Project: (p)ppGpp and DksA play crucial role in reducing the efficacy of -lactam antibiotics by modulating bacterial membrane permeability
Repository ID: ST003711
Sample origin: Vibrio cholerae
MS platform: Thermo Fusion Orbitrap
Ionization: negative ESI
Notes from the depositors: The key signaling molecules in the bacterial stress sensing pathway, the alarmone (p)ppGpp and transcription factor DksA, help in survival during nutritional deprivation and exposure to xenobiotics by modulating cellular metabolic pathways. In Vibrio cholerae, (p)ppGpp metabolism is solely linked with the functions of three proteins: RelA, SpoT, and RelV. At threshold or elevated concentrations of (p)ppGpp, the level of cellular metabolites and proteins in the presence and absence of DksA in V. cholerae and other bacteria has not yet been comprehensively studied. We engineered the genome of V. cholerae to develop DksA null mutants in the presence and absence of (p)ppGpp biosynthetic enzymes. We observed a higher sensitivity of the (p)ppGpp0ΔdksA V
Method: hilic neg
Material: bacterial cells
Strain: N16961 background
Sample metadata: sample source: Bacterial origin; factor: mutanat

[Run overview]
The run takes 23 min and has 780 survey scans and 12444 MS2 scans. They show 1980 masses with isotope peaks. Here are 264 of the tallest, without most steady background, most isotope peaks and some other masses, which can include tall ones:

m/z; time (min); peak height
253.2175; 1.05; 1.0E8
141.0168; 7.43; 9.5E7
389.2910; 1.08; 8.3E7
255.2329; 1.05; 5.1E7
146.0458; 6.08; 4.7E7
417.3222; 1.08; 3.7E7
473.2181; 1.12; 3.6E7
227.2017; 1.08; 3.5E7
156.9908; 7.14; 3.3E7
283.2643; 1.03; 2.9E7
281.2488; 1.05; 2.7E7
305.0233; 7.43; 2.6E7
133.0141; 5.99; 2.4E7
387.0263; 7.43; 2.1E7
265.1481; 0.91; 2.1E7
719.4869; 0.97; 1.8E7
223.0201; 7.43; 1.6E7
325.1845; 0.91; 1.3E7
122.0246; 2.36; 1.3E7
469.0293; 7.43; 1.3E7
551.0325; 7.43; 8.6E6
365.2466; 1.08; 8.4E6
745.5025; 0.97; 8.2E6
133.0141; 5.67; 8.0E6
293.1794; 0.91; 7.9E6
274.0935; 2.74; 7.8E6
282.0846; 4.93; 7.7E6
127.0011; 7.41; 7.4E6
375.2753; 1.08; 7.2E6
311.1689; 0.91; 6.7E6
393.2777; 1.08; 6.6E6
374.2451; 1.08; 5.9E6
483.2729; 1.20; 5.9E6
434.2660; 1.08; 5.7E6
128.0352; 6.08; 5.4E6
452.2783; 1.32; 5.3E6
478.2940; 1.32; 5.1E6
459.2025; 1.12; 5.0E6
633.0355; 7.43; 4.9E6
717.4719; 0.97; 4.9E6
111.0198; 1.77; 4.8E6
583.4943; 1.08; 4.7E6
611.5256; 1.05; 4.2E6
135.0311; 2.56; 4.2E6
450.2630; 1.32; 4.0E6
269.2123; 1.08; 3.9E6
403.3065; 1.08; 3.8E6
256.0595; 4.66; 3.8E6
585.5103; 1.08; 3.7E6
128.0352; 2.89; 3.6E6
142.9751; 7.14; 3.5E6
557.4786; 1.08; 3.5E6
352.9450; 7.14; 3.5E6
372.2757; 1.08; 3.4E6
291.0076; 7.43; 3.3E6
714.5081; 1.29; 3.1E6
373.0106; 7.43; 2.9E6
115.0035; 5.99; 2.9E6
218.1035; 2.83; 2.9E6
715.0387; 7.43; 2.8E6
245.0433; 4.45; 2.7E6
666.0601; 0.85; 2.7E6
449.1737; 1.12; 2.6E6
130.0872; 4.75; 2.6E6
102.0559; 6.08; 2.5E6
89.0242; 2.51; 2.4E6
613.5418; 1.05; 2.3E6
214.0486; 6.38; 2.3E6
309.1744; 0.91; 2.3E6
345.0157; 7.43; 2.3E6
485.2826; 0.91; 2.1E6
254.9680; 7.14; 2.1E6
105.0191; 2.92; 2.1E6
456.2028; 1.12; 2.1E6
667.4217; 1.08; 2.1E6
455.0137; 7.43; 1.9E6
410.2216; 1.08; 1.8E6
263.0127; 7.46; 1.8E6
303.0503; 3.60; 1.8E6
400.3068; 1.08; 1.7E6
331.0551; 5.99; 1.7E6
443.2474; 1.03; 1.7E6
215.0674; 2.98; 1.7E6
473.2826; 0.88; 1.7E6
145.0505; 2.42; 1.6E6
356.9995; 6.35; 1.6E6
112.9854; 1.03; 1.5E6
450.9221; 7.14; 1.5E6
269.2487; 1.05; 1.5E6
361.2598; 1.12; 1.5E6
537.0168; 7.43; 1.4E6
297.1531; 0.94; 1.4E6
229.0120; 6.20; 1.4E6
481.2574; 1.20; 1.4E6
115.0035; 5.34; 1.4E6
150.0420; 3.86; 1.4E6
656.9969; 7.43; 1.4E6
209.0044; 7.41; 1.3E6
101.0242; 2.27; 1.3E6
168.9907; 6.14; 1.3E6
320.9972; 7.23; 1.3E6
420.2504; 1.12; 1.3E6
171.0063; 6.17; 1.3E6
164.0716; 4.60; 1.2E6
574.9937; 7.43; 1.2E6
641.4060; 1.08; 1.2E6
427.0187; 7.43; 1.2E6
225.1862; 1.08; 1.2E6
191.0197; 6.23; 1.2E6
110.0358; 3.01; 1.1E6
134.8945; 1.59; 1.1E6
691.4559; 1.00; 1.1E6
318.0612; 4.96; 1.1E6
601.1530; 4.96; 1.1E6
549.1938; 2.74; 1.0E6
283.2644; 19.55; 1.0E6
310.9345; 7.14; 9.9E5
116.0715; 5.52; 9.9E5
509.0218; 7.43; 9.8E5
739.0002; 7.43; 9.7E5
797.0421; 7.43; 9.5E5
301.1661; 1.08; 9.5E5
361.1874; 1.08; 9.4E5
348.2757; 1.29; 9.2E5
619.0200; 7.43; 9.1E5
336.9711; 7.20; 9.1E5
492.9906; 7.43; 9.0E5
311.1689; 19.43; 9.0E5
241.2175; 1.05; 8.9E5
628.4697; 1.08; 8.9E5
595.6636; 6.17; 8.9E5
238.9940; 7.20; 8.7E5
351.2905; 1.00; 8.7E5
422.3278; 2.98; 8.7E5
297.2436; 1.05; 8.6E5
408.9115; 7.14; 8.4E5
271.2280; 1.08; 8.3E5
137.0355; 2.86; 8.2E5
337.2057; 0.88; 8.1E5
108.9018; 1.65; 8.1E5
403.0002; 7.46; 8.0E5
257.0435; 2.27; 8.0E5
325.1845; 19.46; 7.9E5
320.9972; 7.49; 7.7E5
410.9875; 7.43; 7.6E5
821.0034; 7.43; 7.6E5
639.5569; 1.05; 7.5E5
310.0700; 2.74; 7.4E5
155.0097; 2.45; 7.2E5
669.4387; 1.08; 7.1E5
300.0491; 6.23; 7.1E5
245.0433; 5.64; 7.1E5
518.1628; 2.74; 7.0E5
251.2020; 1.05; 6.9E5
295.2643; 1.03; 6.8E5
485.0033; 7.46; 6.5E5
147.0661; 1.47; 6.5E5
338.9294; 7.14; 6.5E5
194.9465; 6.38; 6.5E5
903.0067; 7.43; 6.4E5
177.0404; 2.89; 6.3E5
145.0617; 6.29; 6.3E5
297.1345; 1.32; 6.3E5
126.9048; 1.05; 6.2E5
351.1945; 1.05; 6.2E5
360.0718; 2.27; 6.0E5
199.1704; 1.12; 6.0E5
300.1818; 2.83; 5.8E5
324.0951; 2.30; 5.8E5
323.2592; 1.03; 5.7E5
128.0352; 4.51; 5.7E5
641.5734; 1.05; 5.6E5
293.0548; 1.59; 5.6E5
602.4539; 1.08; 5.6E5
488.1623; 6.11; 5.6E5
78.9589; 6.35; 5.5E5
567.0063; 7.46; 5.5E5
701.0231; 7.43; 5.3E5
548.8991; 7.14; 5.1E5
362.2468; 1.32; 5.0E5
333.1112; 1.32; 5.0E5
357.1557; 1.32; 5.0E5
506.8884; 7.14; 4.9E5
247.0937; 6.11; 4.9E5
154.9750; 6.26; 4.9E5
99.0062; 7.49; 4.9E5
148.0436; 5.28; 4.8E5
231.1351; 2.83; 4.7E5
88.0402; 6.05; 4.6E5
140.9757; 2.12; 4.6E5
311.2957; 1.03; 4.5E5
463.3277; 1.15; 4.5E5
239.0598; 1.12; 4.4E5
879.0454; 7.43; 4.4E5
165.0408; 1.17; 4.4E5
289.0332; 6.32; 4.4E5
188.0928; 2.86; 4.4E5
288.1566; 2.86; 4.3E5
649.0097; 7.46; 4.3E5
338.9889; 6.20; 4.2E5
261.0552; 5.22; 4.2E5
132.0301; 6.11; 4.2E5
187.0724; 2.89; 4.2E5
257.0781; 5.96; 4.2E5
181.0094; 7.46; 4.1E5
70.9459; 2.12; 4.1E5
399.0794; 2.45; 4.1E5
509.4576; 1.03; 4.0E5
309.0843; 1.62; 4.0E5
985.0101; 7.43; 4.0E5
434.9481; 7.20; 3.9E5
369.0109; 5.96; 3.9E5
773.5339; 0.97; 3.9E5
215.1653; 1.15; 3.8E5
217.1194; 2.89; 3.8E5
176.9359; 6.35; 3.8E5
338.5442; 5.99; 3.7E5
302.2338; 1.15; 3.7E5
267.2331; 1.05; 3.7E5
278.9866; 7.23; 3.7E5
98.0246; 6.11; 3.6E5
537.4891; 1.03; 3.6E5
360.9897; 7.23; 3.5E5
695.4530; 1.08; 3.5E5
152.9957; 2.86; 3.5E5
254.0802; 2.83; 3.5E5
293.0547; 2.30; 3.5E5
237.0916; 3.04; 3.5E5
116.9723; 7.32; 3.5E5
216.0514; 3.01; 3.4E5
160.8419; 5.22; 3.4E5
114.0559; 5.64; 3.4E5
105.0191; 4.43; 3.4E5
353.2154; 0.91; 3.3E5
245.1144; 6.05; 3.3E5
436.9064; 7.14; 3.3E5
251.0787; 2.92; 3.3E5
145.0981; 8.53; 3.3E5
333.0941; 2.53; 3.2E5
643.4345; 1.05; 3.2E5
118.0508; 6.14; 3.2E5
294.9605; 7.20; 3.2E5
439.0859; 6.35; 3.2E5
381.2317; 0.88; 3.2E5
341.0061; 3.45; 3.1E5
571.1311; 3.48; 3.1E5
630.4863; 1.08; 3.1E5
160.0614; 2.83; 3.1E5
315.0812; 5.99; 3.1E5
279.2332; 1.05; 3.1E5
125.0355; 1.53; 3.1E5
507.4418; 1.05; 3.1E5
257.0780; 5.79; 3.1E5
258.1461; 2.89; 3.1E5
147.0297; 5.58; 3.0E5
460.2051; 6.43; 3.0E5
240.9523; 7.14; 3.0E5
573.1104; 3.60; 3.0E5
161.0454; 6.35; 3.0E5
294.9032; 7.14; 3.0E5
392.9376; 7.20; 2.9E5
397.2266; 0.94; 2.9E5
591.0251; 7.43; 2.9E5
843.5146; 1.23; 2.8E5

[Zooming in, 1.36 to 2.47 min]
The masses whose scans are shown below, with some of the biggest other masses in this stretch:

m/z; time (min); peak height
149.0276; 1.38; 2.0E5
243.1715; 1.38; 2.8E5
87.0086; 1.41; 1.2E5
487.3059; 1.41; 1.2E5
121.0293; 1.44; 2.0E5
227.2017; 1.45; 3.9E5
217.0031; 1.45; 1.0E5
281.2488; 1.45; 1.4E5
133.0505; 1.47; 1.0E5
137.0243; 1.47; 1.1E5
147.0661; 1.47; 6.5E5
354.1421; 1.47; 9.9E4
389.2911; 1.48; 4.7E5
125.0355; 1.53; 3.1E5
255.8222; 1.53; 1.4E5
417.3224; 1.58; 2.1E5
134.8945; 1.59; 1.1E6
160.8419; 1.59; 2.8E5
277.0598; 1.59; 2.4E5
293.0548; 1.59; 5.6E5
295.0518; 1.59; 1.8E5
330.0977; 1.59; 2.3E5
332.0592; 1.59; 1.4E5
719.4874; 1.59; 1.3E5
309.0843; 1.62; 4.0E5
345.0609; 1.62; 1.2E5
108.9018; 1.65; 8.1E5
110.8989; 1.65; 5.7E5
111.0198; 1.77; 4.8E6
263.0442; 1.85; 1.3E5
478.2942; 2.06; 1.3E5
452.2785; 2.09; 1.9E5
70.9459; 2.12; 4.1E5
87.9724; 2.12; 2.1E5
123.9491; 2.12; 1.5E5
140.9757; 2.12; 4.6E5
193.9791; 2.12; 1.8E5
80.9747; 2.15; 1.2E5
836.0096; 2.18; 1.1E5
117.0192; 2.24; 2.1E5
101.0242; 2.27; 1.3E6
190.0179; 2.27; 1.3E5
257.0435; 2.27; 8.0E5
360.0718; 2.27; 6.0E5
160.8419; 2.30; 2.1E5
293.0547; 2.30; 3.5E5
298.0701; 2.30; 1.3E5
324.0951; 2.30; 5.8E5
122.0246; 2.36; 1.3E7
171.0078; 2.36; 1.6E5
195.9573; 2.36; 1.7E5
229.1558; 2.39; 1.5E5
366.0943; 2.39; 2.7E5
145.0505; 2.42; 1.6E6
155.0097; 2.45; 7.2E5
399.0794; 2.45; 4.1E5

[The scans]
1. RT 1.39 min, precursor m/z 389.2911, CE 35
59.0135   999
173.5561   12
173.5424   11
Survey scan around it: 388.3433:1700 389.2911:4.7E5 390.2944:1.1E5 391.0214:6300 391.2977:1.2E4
Composition C21H41O6-; not identified further. A better scan would help confirm this.
Annotated peaks:
- 59.0135 = C2H3O2-

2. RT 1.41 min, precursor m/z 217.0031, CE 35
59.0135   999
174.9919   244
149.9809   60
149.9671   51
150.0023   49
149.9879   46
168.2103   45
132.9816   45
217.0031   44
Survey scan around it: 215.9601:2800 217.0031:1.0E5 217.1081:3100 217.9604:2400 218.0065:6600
Neutral losses: C2H2O to 174.9919. Ranked ion formulas (unconfirmed): C4H11O6P2-, score 0.11. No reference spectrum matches.

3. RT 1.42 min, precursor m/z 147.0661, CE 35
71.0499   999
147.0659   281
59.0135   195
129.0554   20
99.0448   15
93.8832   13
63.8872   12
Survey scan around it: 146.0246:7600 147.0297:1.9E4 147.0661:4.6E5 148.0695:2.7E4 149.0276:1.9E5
Composition C6H11O4-; not identified further.
Annotated peaks:
- 147.0659 = C6H11O4- precursor
- 71.0499 = C4H7O- (loss of C2H4O3)
- 59.0135 = C2H3O2- (loss of C4H8O2)

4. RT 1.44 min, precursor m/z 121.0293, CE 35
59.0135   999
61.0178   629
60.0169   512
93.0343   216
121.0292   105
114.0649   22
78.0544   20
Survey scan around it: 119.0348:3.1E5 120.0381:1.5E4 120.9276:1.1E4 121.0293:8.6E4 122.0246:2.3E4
Ion C7H5O2-, likely [M-H]- of C7H6O2; structure open.

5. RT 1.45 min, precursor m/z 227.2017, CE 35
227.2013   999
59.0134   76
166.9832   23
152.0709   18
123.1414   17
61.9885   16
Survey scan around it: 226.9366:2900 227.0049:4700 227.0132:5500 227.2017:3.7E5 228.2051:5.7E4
Composition C14H27O2-; not identified further. May be an in-source fragment.
Annotated peaks:
- 227.2013 = C14H27O2- precursor
- 59.0134 = C2H3O2-

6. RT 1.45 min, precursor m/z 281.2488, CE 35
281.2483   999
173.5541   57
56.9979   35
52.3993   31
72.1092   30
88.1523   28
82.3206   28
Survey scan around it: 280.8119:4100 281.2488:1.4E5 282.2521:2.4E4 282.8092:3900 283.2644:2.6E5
Ion formula probably C18H33O2-. A better scan would help confirm this.

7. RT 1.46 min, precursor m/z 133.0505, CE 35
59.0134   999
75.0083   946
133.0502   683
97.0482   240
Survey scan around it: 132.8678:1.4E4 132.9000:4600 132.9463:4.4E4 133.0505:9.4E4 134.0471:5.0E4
Composition C5H9O4-; not identified further.
Annotated peaks:
- 133.0502 = C5H9O4- precursor
- 75.0083 = C2H3O3- (loss of C3H6O)
- 59.0134 = C2H3O2- (loss of C3H6O2)

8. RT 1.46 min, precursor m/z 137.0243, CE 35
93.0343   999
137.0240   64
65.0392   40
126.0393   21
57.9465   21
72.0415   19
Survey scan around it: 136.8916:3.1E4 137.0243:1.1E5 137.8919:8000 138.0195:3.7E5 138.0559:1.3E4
Ion C7H5O3-, likely [M-H]- of C7H6O3; structure open.
Structure candidates for C7H6O3 [M-H]-, most likely first:
- Salicylic acid, O=C(O)c1ccccc1O: 0.30
- 4-Hydroxybenzoic acid, O=C(O)c1ccc(O)cc1: 0.12
- 3-(furan-3-yl)prop-2-enoic acid, O=C(O)C=Cc1ccoc1: 0.07
- none of these: 0.51
Annotated peaks:
- 137.0240 = C7H5O3- precursor
- 93.0343 = C6H5O- (loss of CO2)

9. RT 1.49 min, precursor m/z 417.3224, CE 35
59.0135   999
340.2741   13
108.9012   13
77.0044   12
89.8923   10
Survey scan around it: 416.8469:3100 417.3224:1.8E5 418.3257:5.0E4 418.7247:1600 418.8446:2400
Composition C23H45O6-; not identified further.
Annotated peaks:
- 59.0135 = C2H3O2-

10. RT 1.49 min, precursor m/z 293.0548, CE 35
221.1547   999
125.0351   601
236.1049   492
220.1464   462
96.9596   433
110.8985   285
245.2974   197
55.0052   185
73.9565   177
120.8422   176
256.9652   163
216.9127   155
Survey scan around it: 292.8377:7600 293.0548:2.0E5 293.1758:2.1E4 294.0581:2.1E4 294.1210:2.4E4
Ion formula probably C10H14ClN2O6-. A better scan would help confirm this. Some main peaks are unassigned, so the spectrum may be mixed.

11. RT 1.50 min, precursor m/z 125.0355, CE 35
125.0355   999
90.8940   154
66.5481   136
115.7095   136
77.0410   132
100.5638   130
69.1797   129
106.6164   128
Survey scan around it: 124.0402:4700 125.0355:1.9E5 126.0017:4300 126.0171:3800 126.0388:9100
Comes out with scan 10, which has this ion among its fragments, so it may be a piece formed before the scan. From this scan alone: Ion formula probably C5H5N2O2-. A better scan would help confirm this.

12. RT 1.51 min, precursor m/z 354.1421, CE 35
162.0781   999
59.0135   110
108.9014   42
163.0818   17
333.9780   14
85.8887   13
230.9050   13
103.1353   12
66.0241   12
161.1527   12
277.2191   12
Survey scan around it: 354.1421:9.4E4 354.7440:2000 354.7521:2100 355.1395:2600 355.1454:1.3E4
Ion C14H20N5O6-, likely [M+CH3COO]- of C12H17N5O4; structure open.
Structure candidates for C12H17N5O4 [M+CH3COO]-, most likely first:
- N6,N6-Dimethyladenosine, CN(C)c1ncnc2c1ncn2C1OC(CO)C(O)C1O: 0.18
- n6-ethyladenosine, CCNc1ncnc2c1ncn2C1OC(CO)C(O)C1O: 0.04
- none of these: 0.78
Annotated peaks:
- 162.0781 = C7H8N5-
- 59.0135 = C2H3O2-

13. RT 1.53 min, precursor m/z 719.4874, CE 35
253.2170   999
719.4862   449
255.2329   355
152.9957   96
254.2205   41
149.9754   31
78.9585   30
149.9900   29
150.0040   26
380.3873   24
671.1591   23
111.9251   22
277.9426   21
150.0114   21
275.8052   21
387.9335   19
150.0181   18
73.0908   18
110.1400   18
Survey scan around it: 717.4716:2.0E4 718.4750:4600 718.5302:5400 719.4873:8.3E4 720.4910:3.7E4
Lipid: PG 16:0_16:1 (C38H73O10P, [M-H]-).
Annotated peaks:
- 719.4862 = C38H72O10P- precursor
- 255.2329 = C16H31O2-
- 253.2170 = C16H29O2-
- 152.9957 = C3H6O5P-

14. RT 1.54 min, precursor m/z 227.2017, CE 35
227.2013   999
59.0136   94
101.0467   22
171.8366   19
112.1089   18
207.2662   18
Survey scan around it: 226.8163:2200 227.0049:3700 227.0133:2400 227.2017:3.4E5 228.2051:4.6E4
Composition C14H27O2-; not identified further.
Annotated peaks:
- 227.2013 = C14H27O2- precursor
- 59.0136 = C2H3O2-

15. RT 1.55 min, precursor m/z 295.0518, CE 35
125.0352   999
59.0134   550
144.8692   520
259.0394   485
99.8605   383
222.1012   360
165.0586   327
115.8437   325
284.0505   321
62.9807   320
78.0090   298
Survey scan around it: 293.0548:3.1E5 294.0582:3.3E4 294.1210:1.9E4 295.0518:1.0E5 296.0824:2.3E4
Ion formula probably C10H14ClN2O6-. The selected precursor is its M+2 isotope peak.

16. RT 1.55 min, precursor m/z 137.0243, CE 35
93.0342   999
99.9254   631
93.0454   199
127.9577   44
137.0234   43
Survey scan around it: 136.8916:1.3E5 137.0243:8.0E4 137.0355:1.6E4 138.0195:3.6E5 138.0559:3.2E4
Ion C7H5O3-, likely [M-H]- of C7H6O3; structure open. A better scan would help confirm this. The spectrum may be mixed.
Structure candidates for C7H6O3 [M-H]-, most likely first:
- Salicylic acid, O=C(O)c1ccccc1O: 0.27
- 4-Hydroxybenzoic acid, O=C(O)c1ccc(O)cc1: 0.11
- 3-(furan-3-yl)prop-2-enoic acid, O=C(O)C=Cc1ccoc1: 0.06
- none of these: 0.56
Annotated peaks:
- 137.0234 = C7H5O3- precursor
- 93.0342 = C6H5O- (loss of CO2)

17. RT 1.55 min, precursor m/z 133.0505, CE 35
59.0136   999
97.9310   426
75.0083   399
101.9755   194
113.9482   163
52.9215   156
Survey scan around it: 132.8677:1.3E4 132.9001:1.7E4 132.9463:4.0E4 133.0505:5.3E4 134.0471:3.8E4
Ion formula probably C5H9O4-. The spectrum may be mixed.
Annotated peaks:
- 75.0083 = C2H3O3- (loss of C3H6O)
- 59.0136 = C2H3O2- (loss of C3H6O2)

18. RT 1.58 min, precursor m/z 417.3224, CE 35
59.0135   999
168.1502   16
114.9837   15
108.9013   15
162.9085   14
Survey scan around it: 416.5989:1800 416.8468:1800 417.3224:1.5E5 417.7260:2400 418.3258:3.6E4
Composition C23H45O6-; not identified further.
Annotated peaks:
- 59.0135 = C2H3O2-

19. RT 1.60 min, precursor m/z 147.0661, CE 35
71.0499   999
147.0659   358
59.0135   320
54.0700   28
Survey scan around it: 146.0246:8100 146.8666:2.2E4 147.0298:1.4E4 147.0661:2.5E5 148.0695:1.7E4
Composition C6H11O4-; not identified further.
Annotated peaks:
- 147.0659 = C6H11O4- precursor
- 71.0499 = C4H7O- (loss of C2H4O3)
- 59.0135 = C2H3O2- (loss of C4H8O2)

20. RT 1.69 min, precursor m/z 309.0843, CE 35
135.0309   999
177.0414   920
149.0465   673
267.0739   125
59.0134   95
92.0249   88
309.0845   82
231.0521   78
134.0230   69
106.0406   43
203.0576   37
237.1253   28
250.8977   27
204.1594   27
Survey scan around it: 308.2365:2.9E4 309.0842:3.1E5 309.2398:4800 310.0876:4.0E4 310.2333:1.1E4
Composition C12H13N4O6-; not identified further.
Annotated peaks:
- 309.0845 = C12H13N4O6- precursor
- 231.0521 = C10H7N4O3- (loss of C2H6O3)
- 177.0414 = C7H5N4O2-
- 149.0465 = C6H5N4O-
- 135.0309 = C5H3N4O-
- 106.0406 = C5H4N3-
- 92.0249 = C4H2N3-
- 59.0134 = C2H3O2-

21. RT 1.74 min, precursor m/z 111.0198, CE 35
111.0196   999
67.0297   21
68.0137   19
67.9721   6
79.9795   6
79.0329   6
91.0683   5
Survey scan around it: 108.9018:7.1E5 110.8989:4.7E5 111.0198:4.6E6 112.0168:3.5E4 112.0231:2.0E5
Ion C4H3N2O2-, likely [M-H]- of C4H4N2O2; structure open.
Structure candidates for C4H4N2O2 [M-H]-, most likely first:
- Uracil, O=c1cc[nH]c(=O)[nH]1: 0.45
- 4-methanimidoyl-3H-1,3-oxazol-2-one, N=Cc1coc(=O)[nH]1: 0.04
- none of these: 0.51
Annotated peaks:
- 111.0196 = C4H3N2O2- precursor
- 68.0137 = C3H2NO- (loss of HNCO)
- 67.0297 = C3H3N2- (loss of CO2)

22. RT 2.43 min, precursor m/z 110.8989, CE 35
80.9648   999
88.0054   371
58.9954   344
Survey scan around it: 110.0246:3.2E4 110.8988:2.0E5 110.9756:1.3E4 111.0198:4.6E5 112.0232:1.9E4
Likely inorganic or metal-containing ion. A better scan would help confirm this. The spectrum may be mixed.

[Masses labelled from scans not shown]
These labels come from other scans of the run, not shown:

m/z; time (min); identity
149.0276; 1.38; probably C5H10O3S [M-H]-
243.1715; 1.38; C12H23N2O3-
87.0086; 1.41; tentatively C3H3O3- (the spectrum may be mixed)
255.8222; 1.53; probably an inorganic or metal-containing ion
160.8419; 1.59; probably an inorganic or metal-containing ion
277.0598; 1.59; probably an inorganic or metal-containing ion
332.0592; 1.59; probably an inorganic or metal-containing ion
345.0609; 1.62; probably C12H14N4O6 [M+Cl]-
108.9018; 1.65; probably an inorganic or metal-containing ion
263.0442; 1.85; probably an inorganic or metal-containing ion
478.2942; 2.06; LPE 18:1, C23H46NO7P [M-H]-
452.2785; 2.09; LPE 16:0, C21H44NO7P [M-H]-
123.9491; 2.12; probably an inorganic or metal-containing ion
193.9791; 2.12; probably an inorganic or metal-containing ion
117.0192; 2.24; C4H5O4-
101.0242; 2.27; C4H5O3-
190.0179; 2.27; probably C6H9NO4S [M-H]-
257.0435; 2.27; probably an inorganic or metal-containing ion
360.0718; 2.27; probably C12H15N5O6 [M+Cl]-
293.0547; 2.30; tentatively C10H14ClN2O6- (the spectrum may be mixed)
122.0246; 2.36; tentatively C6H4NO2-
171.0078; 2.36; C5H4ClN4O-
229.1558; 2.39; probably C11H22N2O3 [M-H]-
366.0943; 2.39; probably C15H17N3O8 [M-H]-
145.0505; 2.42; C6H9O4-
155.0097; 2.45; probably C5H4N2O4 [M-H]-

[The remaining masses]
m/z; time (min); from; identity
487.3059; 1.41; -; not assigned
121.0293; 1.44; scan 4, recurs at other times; probably C7H6O2 [M-H]- (perhaps background, or a peak's tail)
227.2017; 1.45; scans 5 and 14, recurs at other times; C14H27O2- (perhaps background, or a peak's tail)
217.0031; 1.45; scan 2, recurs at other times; not assigned (perhaps background, or a peak's tail)
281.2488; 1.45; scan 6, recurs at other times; tentatively C18H33O2- (perhaps background, or a peak's tail)
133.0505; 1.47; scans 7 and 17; C5H9O4-
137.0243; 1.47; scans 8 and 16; probably C7H6O3 [M-H]-
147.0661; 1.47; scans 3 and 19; C6H11O4-
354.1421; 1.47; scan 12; probably C12H17N5O4 [M+CH3COO]-
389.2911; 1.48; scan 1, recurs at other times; probably C21H41O6- (perhaps background, or a peak's tail)
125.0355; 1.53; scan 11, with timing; C5H5N2O2-, probably an in-source fragment of the molecule that gives 293.0548 (tentatively C10H14ClN2O6-)
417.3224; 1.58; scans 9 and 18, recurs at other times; C23H45O6- (perhaps background, or a peak's tail)
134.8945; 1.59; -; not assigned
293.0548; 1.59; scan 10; tentatively C10H14ClN2O6- (the spectrum may be mixed)
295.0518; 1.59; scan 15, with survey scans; probably an isotope peak of 293.0548
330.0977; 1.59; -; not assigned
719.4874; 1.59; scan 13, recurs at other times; PG 16:0_16:1 or its isomer BMP, C38H73O10P [M-H]- (perhaps background, or a peak's tail)
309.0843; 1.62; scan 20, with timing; probably [M-H]- of the molecule that gives 345.0609 (C12H14N4O6)
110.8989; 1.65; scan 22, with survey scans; probably an isotope peak of 108.9018
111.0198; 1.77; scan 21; probably C4H4N2O2 [M-H]-
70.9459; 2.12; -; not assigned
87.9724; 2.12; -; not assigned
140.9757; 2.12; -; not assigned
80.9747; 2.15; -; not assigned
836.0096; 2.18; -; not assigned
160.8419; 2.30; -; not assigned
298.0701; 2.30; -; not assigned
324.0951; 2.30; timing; probably [M-H]- of the molecule that gives 360.0718 (C12H15N5O6)
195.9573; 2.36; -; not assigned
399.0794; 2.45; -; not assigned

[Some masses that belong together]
- At 1.62 min, 2 masses probably come from one molecule, C12H14N4O6: 345.0609 [M+Cl]- and 309.0843 [M-H]-.
- At 2.27 min, 2 masses probably come from one molecule, C12H15N5O6: 360.0718 [M+Cl]- and 324.0951 [M-H]-.